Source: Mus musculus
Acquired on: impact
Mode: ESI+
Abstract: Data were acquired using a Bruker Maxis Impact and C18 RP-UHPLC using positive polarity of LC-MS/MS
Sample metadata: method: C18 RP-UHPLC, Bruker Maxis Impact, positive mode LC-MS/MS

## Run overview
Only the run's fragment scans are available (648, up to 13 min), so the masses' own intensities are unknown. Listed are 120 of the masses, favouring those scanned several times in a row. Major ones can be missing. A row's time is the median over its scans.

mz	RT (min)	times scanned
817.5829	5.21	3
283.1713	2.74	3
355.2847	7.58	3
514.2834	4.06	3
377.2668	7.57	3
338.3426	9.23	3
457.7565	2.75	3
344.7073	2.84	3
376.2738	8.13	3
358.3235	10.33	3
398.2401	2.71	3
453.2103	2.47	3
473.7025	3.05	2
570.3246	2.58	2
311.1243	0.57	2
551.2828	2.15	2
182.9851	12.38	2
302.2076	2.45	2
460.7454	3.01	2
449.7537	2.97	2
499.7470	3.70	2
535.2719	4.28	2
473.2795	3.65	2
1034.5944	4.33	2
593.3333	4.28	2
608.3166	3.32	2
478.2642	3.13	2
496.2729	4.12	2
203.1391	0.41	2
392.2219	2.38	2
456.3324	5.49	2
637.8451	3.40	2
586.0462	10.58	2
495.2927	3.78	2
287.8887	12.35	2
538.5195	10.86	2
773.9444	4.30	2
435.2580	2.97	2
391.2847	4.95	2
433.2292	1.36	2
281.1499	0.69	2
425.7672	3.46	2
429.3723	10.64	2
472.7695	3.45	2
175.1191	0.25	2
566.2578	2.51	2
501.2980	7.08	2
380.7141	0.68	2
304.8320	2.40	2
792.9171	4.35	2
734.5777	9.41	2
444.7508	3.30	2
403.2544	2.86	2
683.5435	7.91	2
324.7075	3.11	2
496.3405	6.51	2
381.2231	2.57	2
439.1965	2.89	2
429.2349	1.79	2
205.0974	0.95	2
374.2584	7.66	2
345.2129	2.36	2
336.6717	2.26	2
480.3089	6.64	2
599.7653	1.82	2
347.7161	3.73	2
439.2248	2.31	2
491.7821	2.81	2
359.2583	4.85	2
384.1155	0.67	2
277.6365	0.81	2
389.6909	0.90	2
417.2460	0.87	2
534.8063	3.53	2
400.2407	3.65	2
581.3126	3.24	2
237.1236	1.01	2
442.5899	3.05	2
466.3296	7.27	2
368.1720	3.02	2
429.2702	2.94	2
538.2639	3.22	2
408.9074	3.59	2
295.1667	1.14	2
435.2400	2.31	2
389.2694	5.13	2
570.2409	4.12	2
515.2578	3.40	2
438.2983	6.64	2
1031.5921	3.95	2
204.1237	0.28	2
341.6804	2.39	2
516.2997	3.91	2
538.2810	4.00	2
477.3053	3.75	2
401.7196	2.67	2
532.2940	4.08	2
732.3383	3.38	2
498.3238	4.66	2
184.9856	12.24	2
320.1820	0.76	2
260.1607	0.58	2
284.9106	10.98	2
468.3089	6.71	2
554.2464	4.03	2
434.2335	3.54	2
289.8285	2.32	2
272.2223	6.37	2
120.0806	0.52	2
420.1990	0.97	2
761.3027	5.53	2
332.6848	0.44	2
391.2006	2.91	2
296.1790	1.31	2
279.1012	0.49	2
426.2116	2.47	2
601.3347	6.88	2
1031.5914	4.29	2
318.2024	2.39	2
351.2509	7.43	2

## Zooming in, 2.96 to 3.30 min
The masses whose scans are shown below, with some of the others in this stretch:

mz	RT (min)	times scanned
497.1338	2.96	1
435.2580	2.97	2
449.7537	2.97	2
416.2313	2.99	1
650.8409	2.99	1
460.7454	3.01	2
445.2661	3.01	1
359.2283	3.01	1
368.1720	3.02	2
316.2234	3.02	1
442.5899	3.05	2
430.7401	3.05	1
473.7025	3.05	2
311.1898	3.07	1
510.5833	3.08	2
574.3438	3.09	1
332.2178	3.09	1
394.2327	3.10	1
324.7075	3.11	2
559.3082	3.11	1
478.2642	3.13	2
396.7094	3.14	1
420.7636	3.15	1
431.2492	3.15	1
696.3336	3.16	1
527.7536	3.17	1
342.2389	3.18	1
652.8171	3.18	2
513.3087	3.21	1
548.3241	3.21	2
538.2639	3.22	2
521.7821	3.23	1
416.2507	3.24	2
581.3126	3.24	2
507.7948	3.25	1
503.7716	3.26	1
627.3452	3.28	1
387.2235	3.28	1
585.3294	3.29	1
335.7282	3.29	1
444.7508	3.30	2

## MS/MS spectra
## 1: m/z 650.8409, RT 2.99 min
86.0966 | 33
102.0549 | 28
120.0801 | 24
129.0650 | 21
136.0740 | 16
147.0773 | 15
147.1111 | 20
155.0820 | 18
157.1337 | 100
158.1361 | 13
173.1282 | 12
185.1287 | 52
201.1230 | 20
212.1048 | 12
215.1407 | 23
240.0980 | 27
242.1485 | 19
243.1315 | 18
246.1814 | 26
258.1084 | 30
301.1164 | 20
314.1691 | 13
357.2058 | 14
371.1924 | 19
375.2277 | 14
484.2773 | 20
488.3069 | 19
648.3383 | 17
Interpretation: Low-mass fragments fit 173.1282 C8H17N2O2+, 157.1337 C8H17N2O+, 129.0650 C5H9N2O2+, 102.0549 C4H8NO2+, 86.0966 C5H12N+. Commonly read as 86.0966 (leucine or isoleucine immonium), though other structures fit. No confident formula. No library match.

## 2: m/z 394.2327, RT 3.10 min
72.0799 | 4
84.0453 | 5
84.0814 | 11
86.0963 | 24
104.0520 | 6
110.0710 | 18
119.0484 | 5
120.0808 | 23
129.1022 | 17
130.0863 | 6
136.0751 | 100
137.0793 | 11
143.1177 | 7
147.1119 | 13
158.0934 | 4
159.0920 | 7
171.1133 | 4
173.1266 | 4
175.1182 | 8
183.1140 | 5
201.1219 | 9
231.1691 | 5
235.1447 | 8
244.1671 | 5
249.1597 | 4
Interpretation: Tentatively Tyr-Leu-Val, CC(C)CC(NC(=O)C(N)Cc1ccc(O)cc1)C(=O)NC(C(=O)O)C(C)C or a related isomer (C20H31N3O5, [M+H]+). Estimated probability 0.51.
Peak assignments: 72.0799: C4H10N+; 84.0814: C5H10N+; 86.0963: C5H12N+; 110.0710: C5H8N3+; 119.0484: C8H7O+; 130.0863: C6H12NO2+; 136.0751: C8H10NO+; 143.1177: C7H15N2O+; 159.0920: C10H11N2+; 171.1133: C8H15N2O2+; 231.1691: C11H23N2O3+; 249.1597: C14H21N2O2+

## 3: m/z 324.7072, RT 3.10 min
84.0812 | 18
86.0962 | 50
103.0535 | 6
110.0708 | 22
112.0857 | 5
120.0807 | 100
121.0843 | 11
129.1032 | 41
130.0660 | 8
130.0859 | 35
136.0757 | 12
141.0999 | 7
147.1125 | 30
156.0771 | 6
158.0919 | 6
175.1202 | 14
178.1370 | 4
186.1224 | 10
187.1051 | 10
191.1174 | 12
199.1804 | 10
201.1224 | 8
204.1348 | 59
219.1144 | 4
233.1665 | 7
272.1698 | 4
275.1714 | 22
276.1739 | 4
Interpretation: Low-mass fragments fit 110.0708 C5H8N3+, 103.0535 C8H7+, 86.0962 C5H12N+, 84.0812 C5H10N+. Commonly read as 110.0708 (histidine immonium), 86.0962 (leucine or isoleucine immonium), 84.0812 (lysine or pipecolate immonium), though other structures fit. No confident formula. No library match.

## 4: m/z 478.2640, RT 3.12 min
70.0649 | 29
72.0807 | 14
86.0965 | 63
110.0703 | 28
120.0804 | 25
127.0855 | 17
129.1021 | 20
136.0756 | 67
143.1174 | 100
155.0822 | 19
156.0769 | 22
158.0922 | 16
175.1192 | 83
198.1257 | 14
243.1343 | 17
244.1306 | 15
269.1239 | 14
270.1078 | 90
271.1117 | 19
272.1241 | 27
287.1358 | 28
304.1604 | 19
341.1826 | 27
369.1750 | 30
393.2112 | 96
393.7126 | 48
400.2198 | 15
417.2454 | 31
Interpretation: Best ion formula, uncertain: C21H37N5NaO6+. Another ion of the same compound would help confirm this. Estimated probability 0.72.
Peak assignments: 70.0649: C4H8N+; 72.0807: C4H10N+; 86.0965: C5H12N+; 110.0703: C5H8N3+; 127.0855: C6H11N2O+; 136.0756: C8H10NO+; 143.1174: C7H15N2O+; 156.0769: C6H10N3O2+; 158.0922: C6H12N3O2+; 175.1192: C6H15N4O2+; 198.1257: C12H17NNa+; 244.1306: C13H19NNaO2+; 269.1239: C11H17N4O4+; 270.1078: C11H16N3O5+; 287.1358: C14H20N2NaO3+; 304.1604: C11H22N5O5+; 417.2454: C20H34N4NaO4+ (CH3NO2 lost)

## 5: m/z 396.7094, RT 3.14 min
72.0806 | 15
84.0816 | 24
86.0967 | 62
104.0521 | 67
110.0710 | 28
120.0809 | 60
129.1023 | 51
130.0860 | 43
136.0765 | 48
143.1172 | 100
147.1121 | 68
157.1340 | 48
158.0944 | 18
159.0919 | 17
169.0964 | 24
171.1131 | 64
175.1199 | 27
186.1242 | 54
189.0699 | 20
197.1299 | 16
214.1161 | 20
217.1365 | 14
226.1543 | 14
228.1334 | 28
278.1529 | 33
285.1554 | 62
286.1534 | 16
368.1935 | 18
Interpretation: Low-mass fragments fit 159.0919 C10H11N2+, 130.0860 C6H12NO2+, 110.0710 C5H8N3+, 86.0967 C5H12N+, 72.0806 C4H10N+. Commonly read as 159.0919 (tryptophan immonium), 110.0710 (histidine immonium), 86.0967 (leucine or isoleucine immonium), though other structures fit. No confident formula. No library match.

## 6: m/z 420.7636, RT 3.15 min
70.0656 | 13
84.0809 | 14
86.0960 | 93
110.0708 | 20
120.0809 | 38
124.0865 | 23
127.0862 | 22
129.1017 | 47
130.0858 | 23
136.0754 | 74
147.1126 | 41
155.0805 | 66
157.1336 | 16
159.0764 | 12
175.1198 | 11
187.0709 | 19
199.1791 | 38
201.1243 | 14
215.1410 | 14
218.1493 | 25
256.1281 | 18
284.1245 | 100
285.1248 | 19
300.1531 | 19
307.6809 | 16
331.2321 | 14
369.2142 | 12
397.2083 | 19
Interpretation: Low-mass fragments fit 159.0764 C6H11N2O3+, 157.1336 C8H17N2O+, 136.0754 C8H10NO+, 130.0858 C6H12NO2+, 127.0862 C6H11N2O+, 124.0865 C6H10N3+, 110.0708 C5H8N3+, 86.0960 C5H12N+, 84.0809 C5H10N+, 70.0656 C4H8N+. Commonly read as 136.0754 (tyrosine immonium), 110.0708 (histidine immonium), 86.0960 (leucine or isoleucine immonium), though other structures fit. No confident formula. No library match.

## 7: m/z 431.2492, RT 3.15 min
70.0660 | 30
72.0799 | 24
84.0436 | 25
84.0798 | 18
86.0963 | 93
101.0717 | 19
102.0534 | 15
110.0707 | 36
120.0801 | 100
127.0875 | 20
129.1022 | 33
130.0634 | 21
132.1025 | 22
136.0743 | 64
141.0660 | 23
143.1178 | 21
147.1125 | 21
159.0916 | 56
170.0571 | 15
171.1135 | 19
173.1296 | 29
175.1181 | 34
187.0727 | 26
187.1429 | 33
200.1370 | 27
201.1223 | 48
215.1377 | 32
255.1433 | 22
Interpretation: Ion C19H35N4O7+, likely [M+H]+ of C19H34N4O7; structure open. This scan alone may not settle the call. Estimated probability 0.78.
Peak assignments: 72.0799: C4H10N+; 84.0436: C4H6NO+; 84.0798: C5H10N+; 86.0963: C5H12N+; 101.0717: C4H9N2O+; 110.0707: C5H8N3+; 132.1025: C6H14NO2+; 136.0743: C6H8N4+•; 141.0660: C6H9N2O2+; 143.1178: C7H15N2O+; 159.0916: C10H11N2+; 170.0571: C8H10O4+•; 175.1181: C6H15N4O2+; 187.0727: C10H9N3O+•; 187.1429: C9H19N2O2+; 201.1223: C9H17N2O3+; 215.1377: C10H19N2O3+; 255.1433: C10H23O7+

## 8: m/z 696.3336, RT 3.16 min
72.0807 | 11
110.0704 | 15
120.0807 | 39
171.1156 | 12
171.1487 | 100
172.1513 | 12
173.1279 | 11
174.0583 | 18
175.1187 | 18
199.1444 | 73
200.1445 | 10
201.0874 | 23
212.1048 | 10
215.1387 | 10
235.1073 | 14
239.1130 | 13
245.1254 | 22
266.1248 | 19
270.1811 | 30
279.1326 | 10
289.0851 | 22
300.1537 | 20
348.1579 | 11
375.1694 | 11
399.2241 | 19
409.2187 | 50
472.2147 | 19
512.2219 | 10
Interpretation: Low-mass fragments fit 173.1279 C8H17N2O2+, 171.1487 C9H19N2O+, 110.0704 C5H8N3+, 72.0807 C4H10N+. No confident formula. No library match.

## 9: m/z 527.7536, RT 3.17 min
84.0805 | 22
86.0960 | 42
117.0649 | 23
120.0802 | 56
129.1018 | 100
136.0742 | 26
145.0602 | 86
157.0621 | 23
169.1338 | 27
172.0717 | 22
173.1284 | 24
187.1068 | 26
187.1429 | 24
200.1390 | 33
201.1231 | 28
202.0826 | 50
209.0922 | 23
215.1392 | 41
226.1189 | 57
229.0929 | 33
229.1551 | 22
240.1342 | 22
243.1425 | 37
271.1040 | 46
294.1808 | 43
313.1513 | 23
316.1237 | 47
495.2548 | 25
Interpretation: Low-mass fragments fit 173.1284 C8H17N2O2+, 169.1338 C9H17N2O+, 145.0602 C5H9N2O3+, 86.0960 C5H12N+, 84.0805 C5H10N+. Commonly read as 84.0805 (lysine or pipecolate immonium), though other structures fit. No confident formula. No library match.

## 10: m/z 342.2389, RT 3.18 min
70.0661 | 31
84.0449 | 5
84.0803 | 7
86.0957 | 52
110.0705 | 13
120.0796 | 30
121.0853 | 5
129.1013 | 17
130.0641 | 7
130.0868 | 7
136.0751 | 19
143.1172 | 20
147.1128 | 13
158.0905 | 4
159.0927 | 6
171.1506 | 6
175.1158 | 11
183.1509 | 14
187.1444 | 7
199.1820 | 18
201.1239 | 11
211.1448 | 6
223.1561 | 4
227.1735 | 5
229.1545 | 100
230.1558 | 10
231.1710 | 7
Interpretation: Ion C17H32N3O4+, likely [M+H]+ of C17H31N3O4; structure open. Estimated probability 0.81.
Chance of each structure for C17H31N3O4 [M+H]+: diprotin A, CCC(C)C(N)C(=O)N1CCCC1C(=O)NC(C(=O)O)C(C)CC (23%); Leu-Pro-Ile, CCC(C)C(NC(=O)C1CCCN1C(=O)C(N)CC(C)C)C(=O)O (8%); Ile-Pro-Leu, CCC(C)C(N)C(=O)N1CCCC1C(=O)NC(CC(C)C)C(=O)O (6%); CCC(C)C(N)C(=O)N1CCCC1C(=O)NC(C(=O)O)C(C)(C)C (6%); something else (57%)
Peak assignments: 84.0449: C4H6NO+; 84.0803: C5H10N+; 86.0957: C5H12N+; 110.0705: C5H8N3+; 130.0641: C9H8N+; 130.0868: C6H12NO2+; 136.0751: C8H10NO+; 143.1172: C7H15N2O+; 187.1444: C9H19N2O2+; 201.1239: C9H17N2O3+; 229.1545: C11H21N2O3+

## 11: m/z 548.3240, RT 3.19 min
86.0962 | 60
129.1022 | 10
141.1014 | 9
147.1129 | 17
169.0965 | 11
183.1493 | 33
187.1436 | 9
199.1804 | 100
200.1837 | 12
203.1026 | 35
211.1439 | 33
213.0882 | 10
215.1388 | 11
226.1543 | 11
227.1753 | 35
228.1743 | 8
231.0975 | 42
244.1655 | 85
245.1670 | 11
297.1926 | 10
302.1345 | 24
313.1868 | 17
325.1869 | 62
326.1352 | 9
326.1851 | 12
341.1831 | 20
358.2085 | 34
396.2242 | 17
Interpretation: Best ion formula, uncertain: C27H50NO8S+. The call may need more than this one scan. Some main peaks are unassigned, so the spectrum may be mixed.

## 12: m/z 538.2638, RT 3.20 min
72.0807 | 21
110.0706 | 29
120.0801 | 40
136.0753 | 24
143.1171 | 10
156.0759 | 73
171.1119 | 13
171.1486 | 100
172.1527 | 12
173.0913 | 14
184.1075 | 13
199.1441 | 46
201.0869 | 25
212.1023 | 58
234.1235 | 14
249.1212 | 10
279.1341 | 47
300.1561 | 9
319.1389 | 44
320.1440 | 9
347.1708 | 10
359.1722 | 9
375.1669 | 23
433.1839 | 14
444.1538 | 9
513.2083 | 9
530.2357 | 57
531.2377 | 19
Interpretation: Low-mass fragments fit 173.0913 C7H13N2O3+, 171.1486 C9H19N2O+, 156.0759 C6H10N3O2+, 136.0753 C8H10NO+, 110.0706 C5H8N3+, 72.0807 C4H10N+. Commonly read as 136.0753 (tyrosine immonium), 110.0706 (histidine immonium), though other structures fit. No confident formula. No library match.

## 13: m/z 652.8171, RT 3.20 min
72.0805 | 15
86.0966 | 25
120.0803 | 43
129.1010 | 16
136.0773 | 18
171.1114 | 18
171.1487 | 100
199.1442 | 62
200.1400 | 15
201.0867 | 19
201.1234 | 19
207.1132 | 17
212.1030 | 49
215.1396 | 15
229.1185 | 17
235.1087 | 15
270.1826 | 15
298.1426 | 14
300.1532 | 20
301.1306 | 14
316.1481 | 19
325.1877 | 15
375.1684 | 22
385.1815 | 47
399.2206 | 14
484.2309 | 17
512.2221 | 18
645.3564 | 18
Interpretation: Low-mass fragments fit 171.1487 C9H19N2O+, 86.0966 C5H12N+, 72.0805 C4H10N+. Commonly read as 86.0966 (leucine or isoleucine immonium), though other structures fit. No confident formula. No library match.

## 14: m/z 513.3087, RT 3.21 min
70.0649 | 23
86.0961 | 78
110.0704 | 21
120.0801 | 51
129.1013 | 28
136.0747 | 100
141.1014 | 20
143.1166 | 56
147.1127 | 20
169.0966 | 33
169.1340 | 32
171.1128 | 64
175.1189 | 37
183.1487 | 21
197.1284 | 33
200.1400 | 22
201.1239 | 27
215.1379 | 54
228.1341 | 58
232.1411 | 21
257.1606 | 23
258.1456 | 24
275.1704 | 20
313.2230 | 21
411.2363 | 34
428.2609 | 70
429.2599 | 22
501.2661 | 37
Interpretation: Low-mass fragments fit 171.1128 C8H15N2O2+, 169.0966 C8H13N2O2+, 110.0704 C5H8N3+, 86.0961 C5H12N+, 70.0649 C4H8N+. Commonly read as 110.0704 (histidine immonium), 86.0961 (leucine or isoleucine immonium), 70.0649 (proline immonium), though other structures fit. No confident formula. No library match.

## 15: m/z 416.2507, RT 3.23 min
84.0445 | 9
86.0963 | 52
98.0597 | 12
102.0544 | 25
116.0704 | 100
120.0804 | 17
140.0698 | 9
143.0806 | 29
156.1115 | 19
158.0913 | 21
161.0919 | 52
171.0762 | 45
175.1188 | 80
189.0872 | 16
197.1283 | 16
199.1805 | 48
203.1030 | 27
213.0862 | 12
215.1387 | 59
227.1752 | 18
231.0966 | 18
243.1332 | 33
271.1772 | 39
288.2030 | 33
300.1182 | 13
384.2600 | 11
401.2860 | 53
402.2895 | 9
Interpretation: Best ion formula, uncertain: C18H34N5O6+. The call may need more than this one scan. Estimated probability 0.64.
Peak assignments: 84.0445: C4H6NO+; 86.0963: C5H12N+; 98.0597: C5H8NO+; 102.0544: C4H8NO2+; 116.0704: C5H10NO2+; 140.0698: C7H10NO2+; 143.0806: C6H11N2O2+; 158.0913: C6H12N3O2+; 161.0919: C6H13N2O3+; 171.0762: C7H11N2O3+; 175.1188: C6H15N4O2+; 189.0872: C7H13N2O4+; 197.1283: C10H17N2O2+; 199.1805: C11H23N2O+; 203.1030: C8H15N2O4+; 213.0862: C9H13N2O4+; 215.1387: C10H19N2O3+; 227.1752: C12H23N2O2+; 231.0966: C9H15N2O5+; 243.1332: C11H19N2O4+; 288.2030: C12H26N5O3+; 300.1182: C12H18N3O6+

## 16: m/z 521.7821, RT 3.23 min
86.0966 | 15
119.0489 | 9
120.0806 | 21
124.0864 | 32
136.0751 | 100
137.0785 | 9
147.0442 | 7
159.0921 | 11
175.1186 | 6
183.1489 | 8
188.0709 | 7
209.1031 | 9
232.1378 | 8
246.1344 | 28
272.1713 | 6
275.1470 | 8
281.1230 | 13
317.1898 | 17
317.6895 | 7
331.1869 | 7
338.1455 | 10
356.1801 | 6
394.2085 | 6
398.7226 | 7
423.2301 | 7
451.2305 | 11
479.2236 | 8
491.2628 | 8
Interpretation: Low-mass fragments fit 136.0751 C8H10NO+, 124.0864 C6H10N3+, 86.0966 C5H12N+. Commonly read as 136.0751 (tyrosine immonium), 86.0966 (leucine or isoleucine immonium), though other structures fit. No confident formula. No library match.

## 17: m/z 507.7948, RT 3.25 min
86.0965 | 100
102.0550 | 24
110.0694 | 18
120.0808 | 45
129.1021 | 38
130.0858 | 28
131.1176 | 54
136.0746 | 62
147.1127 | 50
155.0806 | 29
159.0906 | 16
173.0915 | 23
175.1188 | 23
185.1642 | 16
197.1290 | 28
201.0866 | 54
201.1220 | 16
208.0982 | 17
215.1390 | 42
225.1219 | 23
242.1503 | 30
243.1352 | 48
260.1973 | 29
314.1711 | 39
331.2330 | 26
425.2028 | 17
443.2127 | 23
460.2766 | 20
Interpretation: Low-mass fragments fit 173.0915 C7H13N2O3+, 131.1176 C6H15N2O+, 130.0858 C6H12NO2+, 102.0550 C4H8NO2+, 86.0965 C5H12N+. Commonly read as 86.0965 (leucine or isoleucine immonium), though other structures fit. No confident formula. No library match.

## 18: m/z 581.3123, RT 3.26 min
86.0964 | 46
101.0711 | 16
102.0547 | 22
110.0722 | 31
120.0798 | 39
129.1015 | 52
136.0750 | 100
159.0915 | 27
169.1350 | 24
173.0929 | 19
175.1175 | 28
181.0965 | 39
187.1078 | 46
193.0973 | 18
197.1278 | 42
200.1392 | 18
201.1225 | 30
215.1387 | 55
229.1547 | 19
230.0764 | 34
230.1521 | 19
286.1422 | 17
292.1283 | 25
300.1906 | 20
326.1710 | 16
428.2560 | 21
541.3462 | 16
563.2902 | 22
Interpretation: Low-mass fragments fit 159.0915 C10H11N2+, 102.0547 C4H8NO2+, 101.0711 C4H9N2O+, 86.0964 C5H12N+. Commonly read as 159.0915 (tryptophan immonium), 86.0964 (leucine or isoleucine immonium), though other structures fit. No confident formula. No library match.

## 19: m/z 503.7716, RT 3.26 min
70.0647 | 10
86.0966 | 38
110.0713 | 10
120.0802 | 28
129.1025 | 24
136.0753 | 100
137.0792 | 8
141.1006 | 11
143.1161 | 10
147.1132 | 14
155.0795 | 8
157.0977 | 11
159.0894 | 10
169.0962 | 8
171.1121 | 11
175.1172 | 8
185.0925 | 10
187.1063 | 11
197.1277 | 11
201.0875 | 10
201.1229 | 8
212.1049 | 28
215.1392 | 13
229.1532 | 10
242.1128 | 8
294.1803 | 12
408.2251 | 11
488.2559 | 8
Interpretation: Low-mass fragments fit 136.0753 C8H10NO+, 110.0713 C5H8N3+, 86.0966 C5H12N+, 70.0647 C4H8N+. Commonly read as 136.0753 (tyrosine immonium), 86.0966 (leucine or isoleucine immonium), though other structures fit. No confident formula. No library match.

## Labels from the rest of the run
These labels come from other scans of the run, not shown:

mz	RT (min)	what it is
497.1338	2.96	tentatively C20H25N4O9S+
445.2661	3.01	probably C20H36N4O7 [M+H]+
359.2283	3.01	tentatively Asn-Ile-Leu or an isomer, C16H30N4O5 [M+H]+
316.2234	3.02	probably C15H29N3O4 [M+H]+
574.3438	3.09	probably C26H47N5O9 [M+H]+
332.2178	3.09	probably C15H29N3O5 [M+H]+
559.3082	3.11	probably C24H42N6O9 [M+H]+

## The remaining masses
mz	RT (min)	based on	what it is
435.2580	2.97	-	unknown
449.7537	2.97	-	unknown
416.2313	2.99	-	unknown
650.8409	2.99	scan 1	unknown
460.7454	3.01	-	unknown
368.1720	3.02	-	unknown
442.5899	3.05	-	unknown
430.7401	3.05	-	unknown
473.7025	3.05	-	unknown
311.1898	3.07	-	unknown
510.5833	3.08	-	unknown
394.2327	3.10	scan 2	tentatively Tyr-Leu-Val or an isomer, C20H31N3O5 [M+H]+
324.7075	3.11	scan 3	unknown
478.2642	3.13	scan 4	tentatively C21H37N5NaO6+
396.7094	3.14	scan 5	unknown
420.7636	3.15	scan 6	unknown
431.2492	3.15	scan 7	probably C19H34N4O7 [M+H]+
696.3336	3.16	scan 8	unknown
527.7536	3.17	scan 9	unknown
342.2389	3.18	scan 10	probably C17H31N3O4 [M+H]+
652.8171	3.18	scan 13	unknown
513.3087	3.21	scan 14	unknown
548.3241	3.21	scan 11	tentatively C27H50NO8S+ (the spectrum may be mixed)
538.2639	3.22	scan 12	unknown
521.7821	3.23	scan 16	unknown
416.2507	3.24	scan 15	tentatively C18H34N5O6+
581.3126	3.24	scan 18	unknown
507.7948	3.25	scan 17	unknown
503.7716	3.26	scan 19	unknown
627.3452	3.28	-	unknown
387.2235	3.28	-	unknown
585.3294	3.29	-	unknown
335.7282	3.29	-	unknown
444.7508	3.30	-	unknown